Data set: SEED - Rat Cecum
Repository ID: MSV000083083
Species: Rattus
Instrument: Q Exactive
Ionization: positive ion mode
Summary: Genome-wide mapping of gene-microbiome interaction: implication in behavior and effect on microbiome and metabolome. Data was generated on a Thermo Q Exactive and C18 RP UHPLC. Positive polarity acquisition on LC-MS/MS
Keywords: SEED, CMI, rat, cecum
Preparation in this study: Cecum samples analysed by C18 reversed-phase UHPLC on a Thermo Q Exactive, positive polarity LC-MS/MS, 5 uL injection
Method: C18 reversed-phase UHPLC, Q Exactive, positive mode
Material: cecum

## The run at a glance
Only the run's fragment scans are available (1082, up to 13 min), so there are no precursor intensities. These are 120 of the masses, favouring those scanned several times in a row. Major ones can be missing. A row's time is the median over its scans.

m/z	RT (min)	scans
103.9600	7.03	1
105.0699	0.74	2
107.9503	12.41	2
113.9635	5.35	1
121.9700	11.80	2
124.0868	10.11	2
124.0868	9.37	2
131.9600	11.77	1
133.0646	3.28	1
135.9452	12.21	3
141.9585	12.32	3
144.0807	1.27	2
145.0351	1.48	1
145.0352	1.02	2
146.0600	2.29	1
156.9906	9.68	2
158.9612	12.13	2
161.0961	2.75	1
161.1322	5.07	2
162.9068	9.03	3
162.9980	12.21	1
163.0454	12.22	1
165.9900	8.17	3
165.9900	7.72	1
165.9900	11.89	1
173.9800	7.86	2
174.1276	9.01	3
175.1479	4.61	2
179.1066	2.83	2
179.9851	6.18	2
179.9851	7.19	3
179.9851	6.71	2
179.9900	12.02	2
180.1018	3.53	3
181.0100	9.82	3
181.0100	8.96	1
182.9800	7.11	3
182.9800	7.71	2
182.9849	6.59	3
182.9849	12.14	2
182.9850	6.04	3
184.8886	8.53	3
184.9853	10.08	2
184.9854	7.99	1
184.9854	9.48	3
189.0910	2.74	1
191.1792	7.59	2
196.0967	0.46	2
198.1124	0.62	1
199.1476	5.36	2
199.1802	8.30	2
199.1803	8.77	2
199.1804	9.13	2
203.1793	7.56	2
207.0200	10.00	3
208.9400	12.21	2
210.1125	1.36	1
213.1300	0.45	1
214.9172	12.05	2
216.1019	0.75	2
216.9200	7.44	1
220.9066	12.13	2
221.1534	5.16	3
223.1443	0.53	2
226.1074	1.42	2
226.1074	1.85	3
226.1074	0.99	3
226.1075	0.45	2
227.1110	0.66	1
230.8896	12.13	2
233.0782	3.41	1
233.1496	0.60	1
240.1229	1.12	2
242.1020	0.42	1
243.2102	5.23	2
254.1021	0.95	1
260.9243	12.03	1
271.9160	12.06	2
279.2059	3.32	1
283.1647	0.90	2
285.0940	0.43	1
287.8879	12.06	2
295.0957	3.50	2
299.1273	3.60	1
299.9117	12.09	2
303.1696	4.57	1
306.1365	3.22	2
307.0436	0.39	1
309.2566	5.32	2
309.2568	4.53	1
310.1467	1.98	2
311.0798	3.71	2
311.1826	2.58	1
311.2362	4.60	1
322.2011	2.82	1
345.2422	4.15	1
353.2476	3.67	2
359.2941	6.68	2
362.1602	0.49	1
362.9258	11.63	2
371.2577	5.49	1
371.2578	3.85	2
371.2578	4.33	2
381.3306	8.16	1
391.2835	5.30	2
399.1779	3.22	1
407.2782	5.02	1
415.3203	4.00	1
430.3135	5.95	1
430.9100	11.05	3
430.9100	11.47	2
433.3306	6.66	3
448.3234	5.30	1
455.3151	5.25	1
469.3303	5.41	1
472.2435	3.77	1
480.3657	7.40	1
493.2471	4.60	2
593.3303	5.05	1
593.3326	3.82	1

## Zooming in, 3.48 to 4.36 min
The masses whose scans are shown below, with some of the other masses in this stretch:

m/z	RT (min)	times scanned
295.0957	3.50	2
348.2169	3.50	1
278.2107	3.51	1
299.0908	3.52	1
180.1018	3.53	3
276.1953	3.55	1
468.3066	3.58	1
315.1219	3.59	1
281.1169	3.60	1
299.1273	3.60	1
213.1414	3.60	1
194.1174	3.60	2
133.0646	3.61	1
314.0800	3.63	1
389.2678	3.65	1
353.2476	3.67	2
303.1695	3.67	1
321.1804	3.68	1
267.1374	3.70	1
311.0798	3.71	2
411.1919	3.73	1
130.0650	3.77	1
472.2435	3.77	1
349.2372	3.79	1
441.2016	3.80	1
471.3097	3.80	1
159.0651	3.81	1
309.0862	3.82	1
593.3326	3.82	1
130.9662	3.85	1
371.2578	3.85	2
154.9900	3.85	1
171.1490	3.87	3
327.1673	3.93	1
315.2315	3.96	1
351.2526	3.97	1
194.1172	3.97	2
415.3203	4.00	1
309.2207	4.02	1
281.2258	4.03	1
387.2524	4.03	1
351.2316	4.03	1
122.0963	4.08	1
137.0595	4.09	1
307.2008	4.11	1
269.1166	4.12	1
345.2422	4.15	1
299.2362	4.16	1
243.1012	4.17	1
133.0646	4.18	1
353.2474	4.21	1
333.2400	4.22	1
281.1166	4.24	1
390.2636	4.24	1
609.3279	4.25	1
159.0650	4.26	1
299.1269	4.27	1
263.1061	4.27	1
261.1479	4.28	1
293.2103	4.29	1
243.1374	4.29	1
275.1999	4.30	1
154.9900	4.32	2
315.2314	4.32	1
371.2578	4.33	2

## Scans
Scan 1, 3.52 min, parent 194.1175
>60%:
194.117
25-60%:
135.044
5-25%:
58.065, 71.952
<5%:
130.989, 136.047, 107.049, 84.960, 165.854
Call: [M]+ of C11H16NO2; best candidate, uncertain: (4-carboxyphenyl)methyl-trimethylazanium, C[N+](C)(C)Cc1ccc(C(=O)O)cc1. Confidence 0.57.
Ranked candidates for C11H16NO2 [M]+:
- (4-carboxyphenyl)methyl-trimethylazanium, C[N+](C)(C)Cc1ccc(C(=O)O)cc1, p=57%
- (3-carboxyphenyl)methyl-trimethylazanium, C[N+](C)(C)Cc1cccc(C(=O)O)c1, p=6%
- something else, p=37%
Assigned peaks:
- 194.117 = C11H16NO2+ (precursor)
- 135.044 = C8H7O2+ loss of C3H9N
- 58.065 = C3H8N+ loss of C8H8O2

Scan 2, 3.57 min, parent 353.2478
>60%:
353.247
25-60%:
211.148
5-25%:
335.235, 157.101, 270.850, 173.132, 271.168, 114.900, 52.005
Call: Ion formula C24H33O2+; adduct and structure open. A better scan would help confirm this. Confidence 0.95.
Ranked candidates:
- CC(CCC(=O)O)C1CCC2C3=CCC4CC(O)CCC4(C)C3=CC(O)C21C as [M+H-2H2O]+, p=15%
- 3-Oxo-5beta-chola-7,9(11)-dien-24-oic Acid, CC(CCC(=O)O)C1CCC2C3=CCC4CC(=O)CCC4(C)C3=CCC21C as [M+H-H2O]+, p=10%
- something else, p=75%
Assigned peaks:
- 353.247 = C24H33O2+ (precursor)
- 211.148 = C16H19+ loss of C8H14O2
- 173.132 = C13H17+ loss of C11H16O2
- 157.101 = C12H13+ loss of C12H20O2

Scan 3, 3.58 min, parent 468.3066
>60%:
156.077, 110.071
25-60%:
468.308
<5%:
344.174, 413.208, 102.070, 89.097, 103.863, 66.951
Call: Best ion formula, uncertain: C24H42N3O6+. Confidence 0.75. Class: Carboxylic acids and derivatives.
Assigned peaks:
- 468.308 = C24H42N3O6+ (precursor)
- 156.077 = C6H10N3O2+
- 110.071 = C5H8N3+

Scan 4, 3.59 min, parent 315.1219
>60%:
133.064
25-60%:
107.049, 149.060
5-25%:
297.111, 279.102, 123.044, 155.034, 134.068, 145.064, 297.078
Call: Likely formula C18H18O5 ([M+H]+, ion C18H19O5+). Confidence 0.96. Class: Furanoid lignans.
Ranked candidates for C18H18O5 [M+H]+:
- 5-Hydroxyenterolactone, O=C1OCC(Cc2cccc(O)c2)C1Cc1cc(O)cc(O)c1, p=26%
- 4'-Hydroxyenterolactone, O=C1OCC(Cc2ccc(O)c(O)c2)C1Cc1cccc(O)c1, p=10%
- 4-Hydroxyenterolactone, O=C1OCC(Cc2cccc(O)c2)C1Cc1ccc(O)c(O)c1, p=8%
- 6'-Hydroxyenterolactone, O=C1OCC(Cc2cc(O)ccc2O)C1Cc1cccc(O)c1, p=4%
- 6-Hydroxyenterolactone, O=C1OCC(Cc2cccc(O)c2)C1Cc1cc(O)ccc1O, p=4%
- something else, p=48%
Assigned peaks:
- 297.111 = C18H17O4+ loss of H2O
- 279.102 = C18H15O3+ loss of 2 H2O
- 155.034 = C7H7O4+ loss of C11H12O
- 149.060 = C9H9O2+ loss of C9H10O3
- 145.064 = C10H9O+ loss of C8H10O4
- 133.064 = C9H9O+ loss of C9H10O4
- 123.044 = C7H7O2+ loss of C11H12O3
- 107.049 = C7H7O+

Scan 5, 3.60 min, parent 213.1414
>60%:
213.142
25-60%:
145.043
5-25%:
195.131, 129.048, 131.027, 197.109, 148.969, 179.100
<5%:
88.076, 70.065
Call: Reads as inorganic or metal-containing ion. A better scan would help confirm this. Confidence 0.78.

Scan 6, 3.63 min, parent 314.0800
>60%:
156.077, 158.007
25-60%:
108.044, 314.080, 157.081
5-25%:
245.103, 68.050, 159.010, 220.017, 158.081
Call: Low-mass fragments fit 156.077 C6H10N3O2+, 108.044 C6H6NO+, 68.050 C4H6N+.

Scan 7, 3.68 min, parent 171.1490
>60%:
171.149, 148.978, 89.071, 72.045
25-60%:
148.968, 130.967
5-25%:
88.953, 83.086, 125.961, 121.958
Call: Likely formula C9H18N2O ([M+H]+, ion C9H19N2O+).

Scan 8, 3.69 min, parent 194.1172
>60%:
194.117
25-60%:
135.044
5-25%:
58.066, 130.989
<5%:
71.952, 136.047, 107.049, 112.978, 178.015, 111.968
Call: Likely formula C11H16NO2 ([M]+, ion C11H16NO2+). Confidence 0.80.
Ranked candidates for C11H16NO2 [M]+:
- (4-carboxyphenyl)methyl-trimethylazanium, C[N+](C)(C)Cc1ccc(C(=O)O)cc1, p=48%
- (3-carboxyphenyl)methyl-trimethylazanium, C[N+](C)(C)Cc1cccc(C(=O)O)c1, p=3%
- something else, p=49%
Assigned peaks:
- 194.117 = C11H16NO2+ (precursor)
- 135.044 = C8H7O2+ loss of C3H9N
- 58.066 = C3H8N+ loss of C8H8O2

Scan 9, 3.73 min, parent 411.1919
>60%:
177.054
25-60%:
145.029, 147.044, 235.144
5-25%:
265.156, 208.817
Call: [M+H]+ of C23H26N2O5, probably COc1cc(C=CC(=O)NCCCCNC(=O)C=Cc2ccc(O)cc2)ccc1O. Confidence 0.72. Class: Cinnamic acids and derivatives.
Ranked candidates for C23H26N2O5 [M+H]+:
- COc1cc(C=CC(=O)NCCCCNC(=O)C=Cc2ccc(O)cc2)ccc1O, p=72%
- Coumaroyl feruloylputrescine, COc1cc(C=CC(=O)N(CCCCN)C(=O)C=Cc2ccc(O)cc2)ccc1O, p=4%
- something else, p=24%
Assigned peaks:
- 235.144 = C13H19N2O2+ (*NCCCCNC(=O)C=Cc1ccc(O)cc1)
- 177.054 = C10H9O3+ feruloyl acylium
- 147.044 = C9H7O2+ coumaroyl acylium
- 145.029 = C9H5O2+

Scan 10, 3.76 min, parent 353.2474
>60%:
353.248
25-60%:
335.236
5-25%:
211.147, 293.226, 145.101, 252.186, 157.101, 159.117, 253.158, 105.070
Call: Best ion formula, uncertain: C24H33O2+. Confidence 0.87.
Ranked candidates:
- CC(CCC(=O)O)C1CCC2C3C(O)C=C4CC(O)C=CC4(C)C3CCC12C as [M+H-2H2O]+ (in silico), p=6%
- CC(C=CC(=O)O)C1CCC2C3C=CC4=CC=CCC4(C)C3CCC12C as [M+H]+, p=3%
- 3-Oxo-5beta-chola-8(14),11-dien-24-oic Acid, CC(CCC(=O)O)C1CCC2=C3CCC4CC(=O)CCC4(C)C3C=CC21C as [M+H-H2O]+, p=3%
- something else, p=88%
Assigned peaks:
- 353.248 = C24H33O2+ (precursor)
- 335.236 = C24H31O+ loss of H2O
- 293.226 = C22H29+ loss of C2H4O2
- 253.158 = C18H21O+ loss of C6H12O
- 159.117 = C12H15+ loss of C12H18O2
- 157.101 = C12H13+ loss of C12H20O2
- 145.101 = C11H13+
- 105.070 = C8H9+

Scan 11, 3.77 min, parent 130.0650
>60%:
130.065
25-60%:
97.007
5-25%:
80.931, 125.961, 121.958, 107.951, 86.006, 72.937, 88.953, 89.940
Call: Ion formula C9H8N+; adduct and structure open. This ion alone may not settle the call. Some main peaks are unassigned, so the spectrum may be mixed.

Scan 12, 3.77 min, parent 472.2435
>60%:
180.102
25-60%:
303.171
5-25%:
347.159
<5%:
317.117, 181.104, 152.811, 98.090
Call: Formula candidates: C25H34N3O6+, score 0.38.

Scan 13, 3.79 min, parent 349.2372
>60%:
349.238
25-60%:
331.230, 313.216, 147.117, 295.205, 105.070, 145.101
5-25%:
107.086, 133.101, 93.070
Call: Ion formula C21H33O4+; adduct and structure open. Confidence 1.00.
Assigned peaks:
- 349.238 = C21H33O4+ (precursor)
- 313.216 = C21H29O2+ loss of 2 H2O
- 295.205 = C21H27O+ loss of 3 H2O
- 147.117 = C11H15+
- 145.101 = C11H13+
- 133.101 = C10H13+
- 107.086 = C8H11+
- 105.070 = C8H9+
- 93.070 = C7H9+

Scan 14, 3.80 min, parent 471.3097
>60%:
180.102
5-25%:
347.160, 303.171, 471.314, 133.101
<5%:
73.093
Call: Best ion formula, uncertain: C29H43O5+. This ion alone may not settle the call. Some main peaks are unassigned, so the spectrum may be mixed.

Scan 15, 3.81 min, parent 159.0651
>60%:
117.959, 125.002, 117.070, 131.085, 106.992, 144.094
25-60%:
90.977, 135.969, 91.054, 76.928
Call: Reads as inorganic or metal-containing ion. A better scan would help confirm this. Confidence 0.78.

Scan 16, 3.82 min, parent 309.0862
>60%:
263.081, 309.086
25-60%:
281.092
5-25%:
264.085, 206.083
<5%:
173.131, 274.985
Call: [M+H]+ of C17H12N2O4, probably Flazin, O=C(O)c1cc2c([nH]c3ccccc32)c(-c2ccc(CO)o2)n1. Confidence 0.75.
Ranked candidates for C17H12N2O4 [M+H]+:
- Flazin, O=C(O)c1cc2c([nH]c3ccccc32)c(-c2ccc(CO)o2)n1, p=75%
- something else, p=25%
Assigned peaks:
- 309.086 = C17H13N2O4+ (precursor)
- 281.092 = C16H13N2O3+ loss of CO
- 263.081 = C16H11N2O2+ loss of CH2O2

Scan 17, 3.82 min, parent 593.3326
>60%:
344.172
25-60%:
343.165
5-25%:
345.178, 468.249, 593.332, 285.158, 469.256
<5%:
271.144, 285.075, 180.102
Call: Likely formula C33H44N4O6 ([M+H]+, ion C33H45N4O6+). Confidence 0.74. Class: Tetrapyrroles and derivatives.
Ranked candidates for C33H44N4O6 [M+H]+:
- CCC1=C(C)C(Cc2[nH]c(C=C3N=C(CC4NC(=O)C(C)C4CC)C(C)=C3CCC(=O)O)c(CCC(=O)O)c2C)NC1=O (in silico), p=16%
- something else, p=84%
Assigned peaks:
- 593.332 = C33H45N4O6+ (precursor)
- 468.249 = C26H34N3O5+ loss of C7H11NO
- 344.172 = C19H24N2O4+•
- 343.165 = C19H23N2O4+

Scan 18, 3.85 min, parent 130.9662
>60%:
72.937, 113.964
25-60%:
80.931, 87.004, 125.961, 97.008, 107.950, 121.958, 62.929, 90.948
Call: Reads as inorganic or metal-containing ion. Confidence 0.80.

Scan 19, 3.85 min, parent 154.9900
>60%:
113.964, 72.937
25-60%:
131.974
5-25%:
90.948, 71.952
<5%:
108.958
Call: Reads as inorganic or metal-containing ion. Confidence 0.80.

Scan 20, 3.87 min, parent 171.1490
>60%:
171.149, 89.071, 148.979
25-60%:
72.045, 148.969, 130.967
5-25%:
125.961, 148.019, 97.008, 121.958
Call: Likely formula C9H18N2O ([M+H]+, ion C9H19N2O+).

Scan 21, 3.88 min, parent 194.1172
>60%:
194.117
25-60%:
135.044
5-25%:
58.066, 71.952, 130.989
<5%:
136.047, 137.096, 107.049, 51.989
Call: Likely formula C11H16NO2 ([M]+, ion C11H16NO2+). Confidence 0.79.
Ranked candidates for C11H16NO2 [M]+:
- (4-carboxyphenyl)methyl-trimethylazanium, C[N+](C)(C)Cc1ccc(C(=O)O)cc1, p=48%
- (3-carboxyphenyl)methyl-trimethylazanium, C[N+](C)(C)Cc1cccc(C(=O)O)c1, p=3%
- something else, p=49%
Assigned peaks:
- 194.117 = C11H16NO2+ (precursor)
- 137.096 = C9H13O+ loss of C2H3NO
- 135.044 = C8H7O2+ loss of C3H9N
- 58.066 = C3H8N+ loss of C8H8O2

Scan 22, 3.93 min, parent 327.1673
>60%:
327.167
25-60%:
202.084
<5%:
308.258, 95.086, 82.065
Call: Likely formula C17H24N2O3 ([M+Na]+, ion C17H24N2NaO3+). A better scan would help confirm this. Confidence 0.75.
Assigned peaks:
- 327.167 = C17H24N2NaO3+ (precursor)
- 202.084 = C10H13NNaO2+ loss of C7H11NO
- 95.086 = C7H11+
- 82.065 = C5H8N+

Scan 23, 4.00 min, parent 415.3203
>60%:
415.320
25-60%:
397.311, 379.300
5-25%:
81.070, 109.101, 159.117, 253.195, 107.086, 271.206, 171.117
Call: Ion formula C27H43O3+; adduct and structure open. Confidence 1.00. Class: Steroids and steroid derivatives.
Ranked candidates for C27H42O3 [M+H]+:
- CC1CCC2(OC1)OC1CC3C4CC=C5CC(O)CCC5(C)C4CCC3C1(C)C2C, p=9%
- Pseudodiosgenin, CC1=C(CCC(C)CO)OC2CC3C4CC=C5CC(O)CCC5(C)C4CCC3(C)C12, p=5%
- something else, p=86%
Assigned peaks:
- 415.320 = C27H43O3+ (precursor)
- 379.300 = C27H39O+ loss of 2 H2O
- 271.206 = C19H27O+ loss of C8H16O2
- 253.195 = C19H25+ loss of C8H18O3
- 171.117 = C13H15+
- 159.117 = C12H15+
- 109.101 = C8H13+
- 107.086 = C8H11+
- 81.070 = C6H9+

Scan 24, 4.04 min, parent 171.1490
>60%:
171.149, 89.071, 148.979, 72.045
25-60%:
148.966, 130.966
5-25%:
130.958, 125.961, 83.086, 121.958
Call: [M+H]+ of C9H18N2O; best candidate, uncertain: 3-Cyclohexyl-1,1-dimethylurea, CN(C)C(=O)NC1CCCCC1.

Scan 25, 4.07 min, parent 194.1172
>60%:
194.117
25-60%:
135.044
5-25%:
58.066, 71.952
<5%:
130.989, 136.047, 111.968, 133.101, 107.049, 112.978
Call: [M]+ of C11H16NO2; best candidate, uncertain: (4-carboxyphenyl)methyl-trimethylazanium, C[N+](C)(C)Cc1ccc(C(=O)O)cc1. Confidence 0.57.
Ranked candidates for C11H16NO2 [M]+:
- (4-carboxyphenyl)methyl-trimethylazanium, C[N+](C)(C)Cc1ccc(C(=O)O)cc1, p=57%
- (3-carboxyphenyl)methyl-trimethylazanium, C[N+](C)(C)Cc1cccc(C(=O)O)c1, p=6%
- something else, p=37%
Assigned peaks:
- 194.117 = C11H16NO2+ (precursor)
- 135.044 = C8H7O2+ loss of C3H9N
- 58.066 = C3H8N+ loss of C8H8O2

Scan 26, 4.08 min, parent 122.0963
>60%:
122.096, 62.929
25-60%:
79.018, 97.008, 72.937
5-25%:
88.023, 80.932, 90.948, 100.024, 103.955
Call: Ion formula C8H12N+; adduct and structure open. A better scan would help confirm this.

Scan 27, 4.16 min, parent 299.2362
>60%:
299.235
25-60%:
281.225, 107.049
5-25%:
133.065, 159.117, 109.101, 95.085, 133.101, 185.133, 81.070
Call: Ion formula C21H31O+; adduct and structure open. Confidence 1.00. Class: Steroids and steroid derivatives.
Ranked candidates:
- 5beta-pregnan-3,20-dione, CC(=O)C1CCC2C3CCC4CC(=O)CCC4(C)C3CCC12C as [M+H-H2O]+, p=14%
- C=CC1CCC2(C)C(=CCC3C4CCC(=O)C4(C)CCC32)C1 as [M+H]+, p=6%
- C=C1CC2C3CC=C4CC(C)CCC4(C)C3CCC2(C)C1=O as [M+H]+, p=4%
- CC12CCC3C(CCC4CCCCC43C)C1C=CC2=CC=O as [M+H]+, p=4%
- CC1=CC2=CCC3C(CCC4(C)C(C=O)CCC34)C2(C)CC1 as [M+H]+, p=4%
- something else, p=68%
Assigned peaks:
- 299.235 = C21H31O+ (precursor)
- 185.133 = C14H17+ loss of C7H14O
- 159.117 = C12H15+ loss of C9H16O
- 133.101 = C10H13+ loss of C11H18O
- 133.065 = C9H9O+ loss of C12H22
- 109.101 = C8H13+ loss of C13H18O
- 107.049 = C7H7O+ loss of C14H24
- 95.085 = C7H11+
- 81.070 = C6H9+

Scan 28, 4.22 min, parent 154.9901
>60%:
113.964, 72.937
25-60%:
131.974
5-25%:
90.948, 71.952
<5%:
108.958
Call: Reads as inorganic or metal-containing ion. Confidence 0.80.

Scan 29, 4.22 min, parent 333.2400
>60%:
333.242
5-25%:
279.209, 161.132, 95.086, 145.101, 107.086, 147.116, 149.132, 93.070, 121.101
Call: Losses from the precursor: 3 H2O to 279.209. Low-mass fragments fit 149.132 C11H17+, 121.101 C9H13+, 107.086 C8H11+, 95.086 C7H11+, 93.070 C7H9+.

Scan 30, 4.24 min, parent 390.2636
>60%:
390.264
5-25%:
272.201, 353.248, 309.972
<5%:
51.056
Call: Best ion formula, uncertain: C23H36NO4+.

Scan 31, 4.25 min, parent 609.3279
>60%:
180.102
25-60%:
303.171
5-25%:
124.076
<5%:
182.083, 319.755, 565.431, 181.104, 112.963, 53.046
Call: Likely formula C33H44N4O7 ([M+H]+, ion C33H45N4O7+). Confidence 0.86. Class: Tetrapyrroles and derivatives.
Assigned peaks:
- 303.171 = C17H23N2O3+
- 180.102 = C10H14NO2+
- 124.076 = C7H10NO+

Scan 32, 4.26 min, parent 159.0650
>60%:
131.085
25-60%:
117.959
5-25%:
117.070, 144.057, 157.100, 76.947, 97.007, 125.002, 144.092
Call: Best ion formula, uncertain: C7H11O4+. A better scan would help confirm this.

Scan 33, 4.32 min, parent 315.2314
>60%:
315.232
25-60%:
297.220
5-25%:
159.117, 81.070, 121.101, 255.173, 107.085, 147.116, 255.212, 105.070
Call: Ion formula C21H31O2+; adduct and structure open. Confidence 1.00. Class: Steroids and steroid derivatives.
Assigned peaks:
- 315.232 = C21H31O2+ (precursor)
- 297.220 = C21H29O+ loss of H2O
- 255.173 = C18H23O+ loss of C3H8O
- 159.117 = C12H15+ loss of C9H16O2
- 147.116 = C11H15+ loss of C10H16O2
- 121.101 = C9H13+ loss of C12H18O2
- 107.085 = C8H11+
- 105.070 = C8H9+
- 81.070 = C6H9+

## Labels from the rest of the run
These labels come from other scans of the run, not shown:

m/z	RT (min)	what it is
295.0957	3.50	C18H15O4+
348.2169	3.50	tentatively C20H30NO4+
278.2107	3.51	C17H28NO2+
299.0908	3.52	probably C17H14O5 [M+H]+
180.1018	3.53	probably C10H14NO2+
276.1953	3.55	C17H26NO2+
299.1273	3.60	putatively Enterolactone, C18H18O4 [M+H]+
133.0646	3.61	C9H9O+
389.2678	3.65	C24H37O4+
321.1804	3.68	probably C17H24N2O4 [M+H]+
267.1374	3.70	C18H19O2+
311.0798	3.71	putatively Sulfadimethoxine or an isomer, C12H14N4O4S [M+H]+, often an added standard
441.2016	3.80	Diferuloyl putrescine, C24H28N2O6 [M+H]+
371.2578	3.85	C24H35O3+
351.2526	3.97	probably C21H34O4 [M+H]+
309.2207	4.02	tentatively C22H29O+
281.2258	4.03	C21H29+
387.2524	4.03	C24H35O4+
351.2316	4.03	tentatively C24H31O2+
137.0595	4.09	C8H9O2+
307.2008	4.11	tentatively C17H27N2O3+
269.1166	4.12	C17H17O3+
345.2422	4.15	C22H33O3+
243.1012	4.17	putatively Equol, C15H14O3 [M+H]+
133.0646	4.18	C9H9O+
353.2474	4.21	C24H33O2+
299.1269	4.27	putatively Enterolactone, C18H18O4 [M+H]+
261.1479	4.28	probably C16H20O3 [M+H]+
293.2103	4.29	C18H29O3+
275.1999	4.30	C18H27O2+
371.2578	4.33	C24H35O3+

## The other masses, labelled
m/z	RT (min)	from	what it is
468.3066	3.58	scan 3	tentatively C24H42N3O6+
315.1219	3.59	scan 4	probably C18H18O5 [M+H]+
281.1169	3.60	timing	probably [M+H-H2O]+ of the molecule that gives 299.1273 (putatively Enterolactone)
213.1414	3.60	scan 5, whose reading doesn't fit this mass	unknown
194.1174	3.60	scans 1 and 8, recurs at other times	tentatively (4-carboxyphenyl)methyl-trimethylazanium, C11H16NO2 [M]+, usually a lab contaminant (perhaps background, or a peak's tail)
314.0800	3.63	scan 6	unknown
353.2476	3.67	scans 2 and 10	probably C24H33O2+
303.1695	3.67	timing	probably [M+H-H2O]+ of the molecule that gives 321.1804 (C17H24N2O4)
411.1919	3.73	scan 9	likely COc1cc(C=CC(=O)NCCCCNC(=O)C=Cc2ccc(O)cc2)ccc1O, C23H26N2O5 [M+H]+
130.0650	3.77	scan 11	probably C9H8N+ (the spectrum may be mixed)
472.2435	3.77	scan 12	unknown
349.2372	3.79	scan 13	C21H33O4+
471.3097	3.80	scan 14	tentatively C29H43O5+ (the spectrum may be mixed)
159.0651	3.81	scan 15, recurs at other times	probably an inorganic or metal-containing ion (perhaps background, or a peak's tail)
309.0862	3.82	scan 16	likely Flazin, C17H12N2O4 [M+H]+
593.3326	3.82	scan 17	probably C33H44N4O6 [M+H]+
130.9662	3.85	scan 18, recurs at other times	probably an inorganic or metal-containing ion (perhaps background, or a peak's tail)
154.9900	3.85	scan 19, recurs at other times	probably an inorganic or metal-containing ion (perhaps background, or a peak's tail)
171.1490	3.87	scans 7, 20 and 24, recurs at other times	tentatively 3-Cyclohexyl-1,1-dimethylurea, C9H18N2O [M+H]+ (perhaps background, or a peak's tail)
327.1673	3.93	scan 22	probably C17H24N2O3 [M+Na]+
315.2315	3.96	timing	probably [M+H-2H2O]+ of the molecule that gives 351.2526 (C21H34O4)
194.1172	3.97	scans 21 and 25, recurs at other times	tentatively (4-carboxyphenyl)methyl-trimethylazanium, C11H16NO2 [M]+, usually a lab contaminant (perhaps background, or a peak's tail)
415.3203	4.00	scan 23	C27H43O3+
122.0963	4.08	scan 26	probably C8H12N+
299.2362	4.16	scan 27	C21H31O+
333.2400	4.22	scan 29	unknown
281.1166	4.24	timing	probably [M+H-H2O]+ of the molecule that gives 299.1269 (putatively Enterolactone)
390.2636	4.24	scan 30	tentatively C23H36NO4+
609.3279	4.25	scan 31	probably C33H44N4O7 [M+H]+
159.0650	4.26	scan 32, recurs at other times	tentatively C7H11O4+ (perhaps background, or a peak's tail)
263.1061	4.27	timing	probably [M+H-2H2O]+ of the molecule that gives 299.1269 (putatively Enterolactone)
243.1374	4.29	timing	probably [M+H-H2O]+ of the molecule that gives 261.1479 (C16H20O3)
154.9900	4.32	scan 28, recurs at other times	probably an inorganic or metal-containing ion (perhaps background, or a peak's tail)
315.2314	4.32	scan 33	C21H31O2+

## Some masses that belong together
- At 3.60 min, 2 masses probably come from one molecule, putatively Enterolactone (C18H18O4): 299.1273 [M+H]+ and 281.1169 [M+H-H2O]+.
- At 3.68 min, 2 masses probably come from one molecule, C17H24N2O4: 321.1804 [M+H]+ and 303.1695 [M+H-H2O]+.
- At 3.97 min, 2 masses probably come from one molecule, C21H34O4: 351.2526 [M+H]+ and 315.2315 [M+H-2H2O]+.
- At 4.27 min, 3 masses probably come from one molecule, putatively Enterolactone (C18H18O4): 299.1269 [M+H]+, 281.1166 [M+H-H2O]+ and 263.1061 [M+H-2H2O]+.
- At 4.28 min, 2 masses probably come from one molecule, C16H20O3: 261.1479 [M+H]+ and 243.1374 [M+H-H2O]+.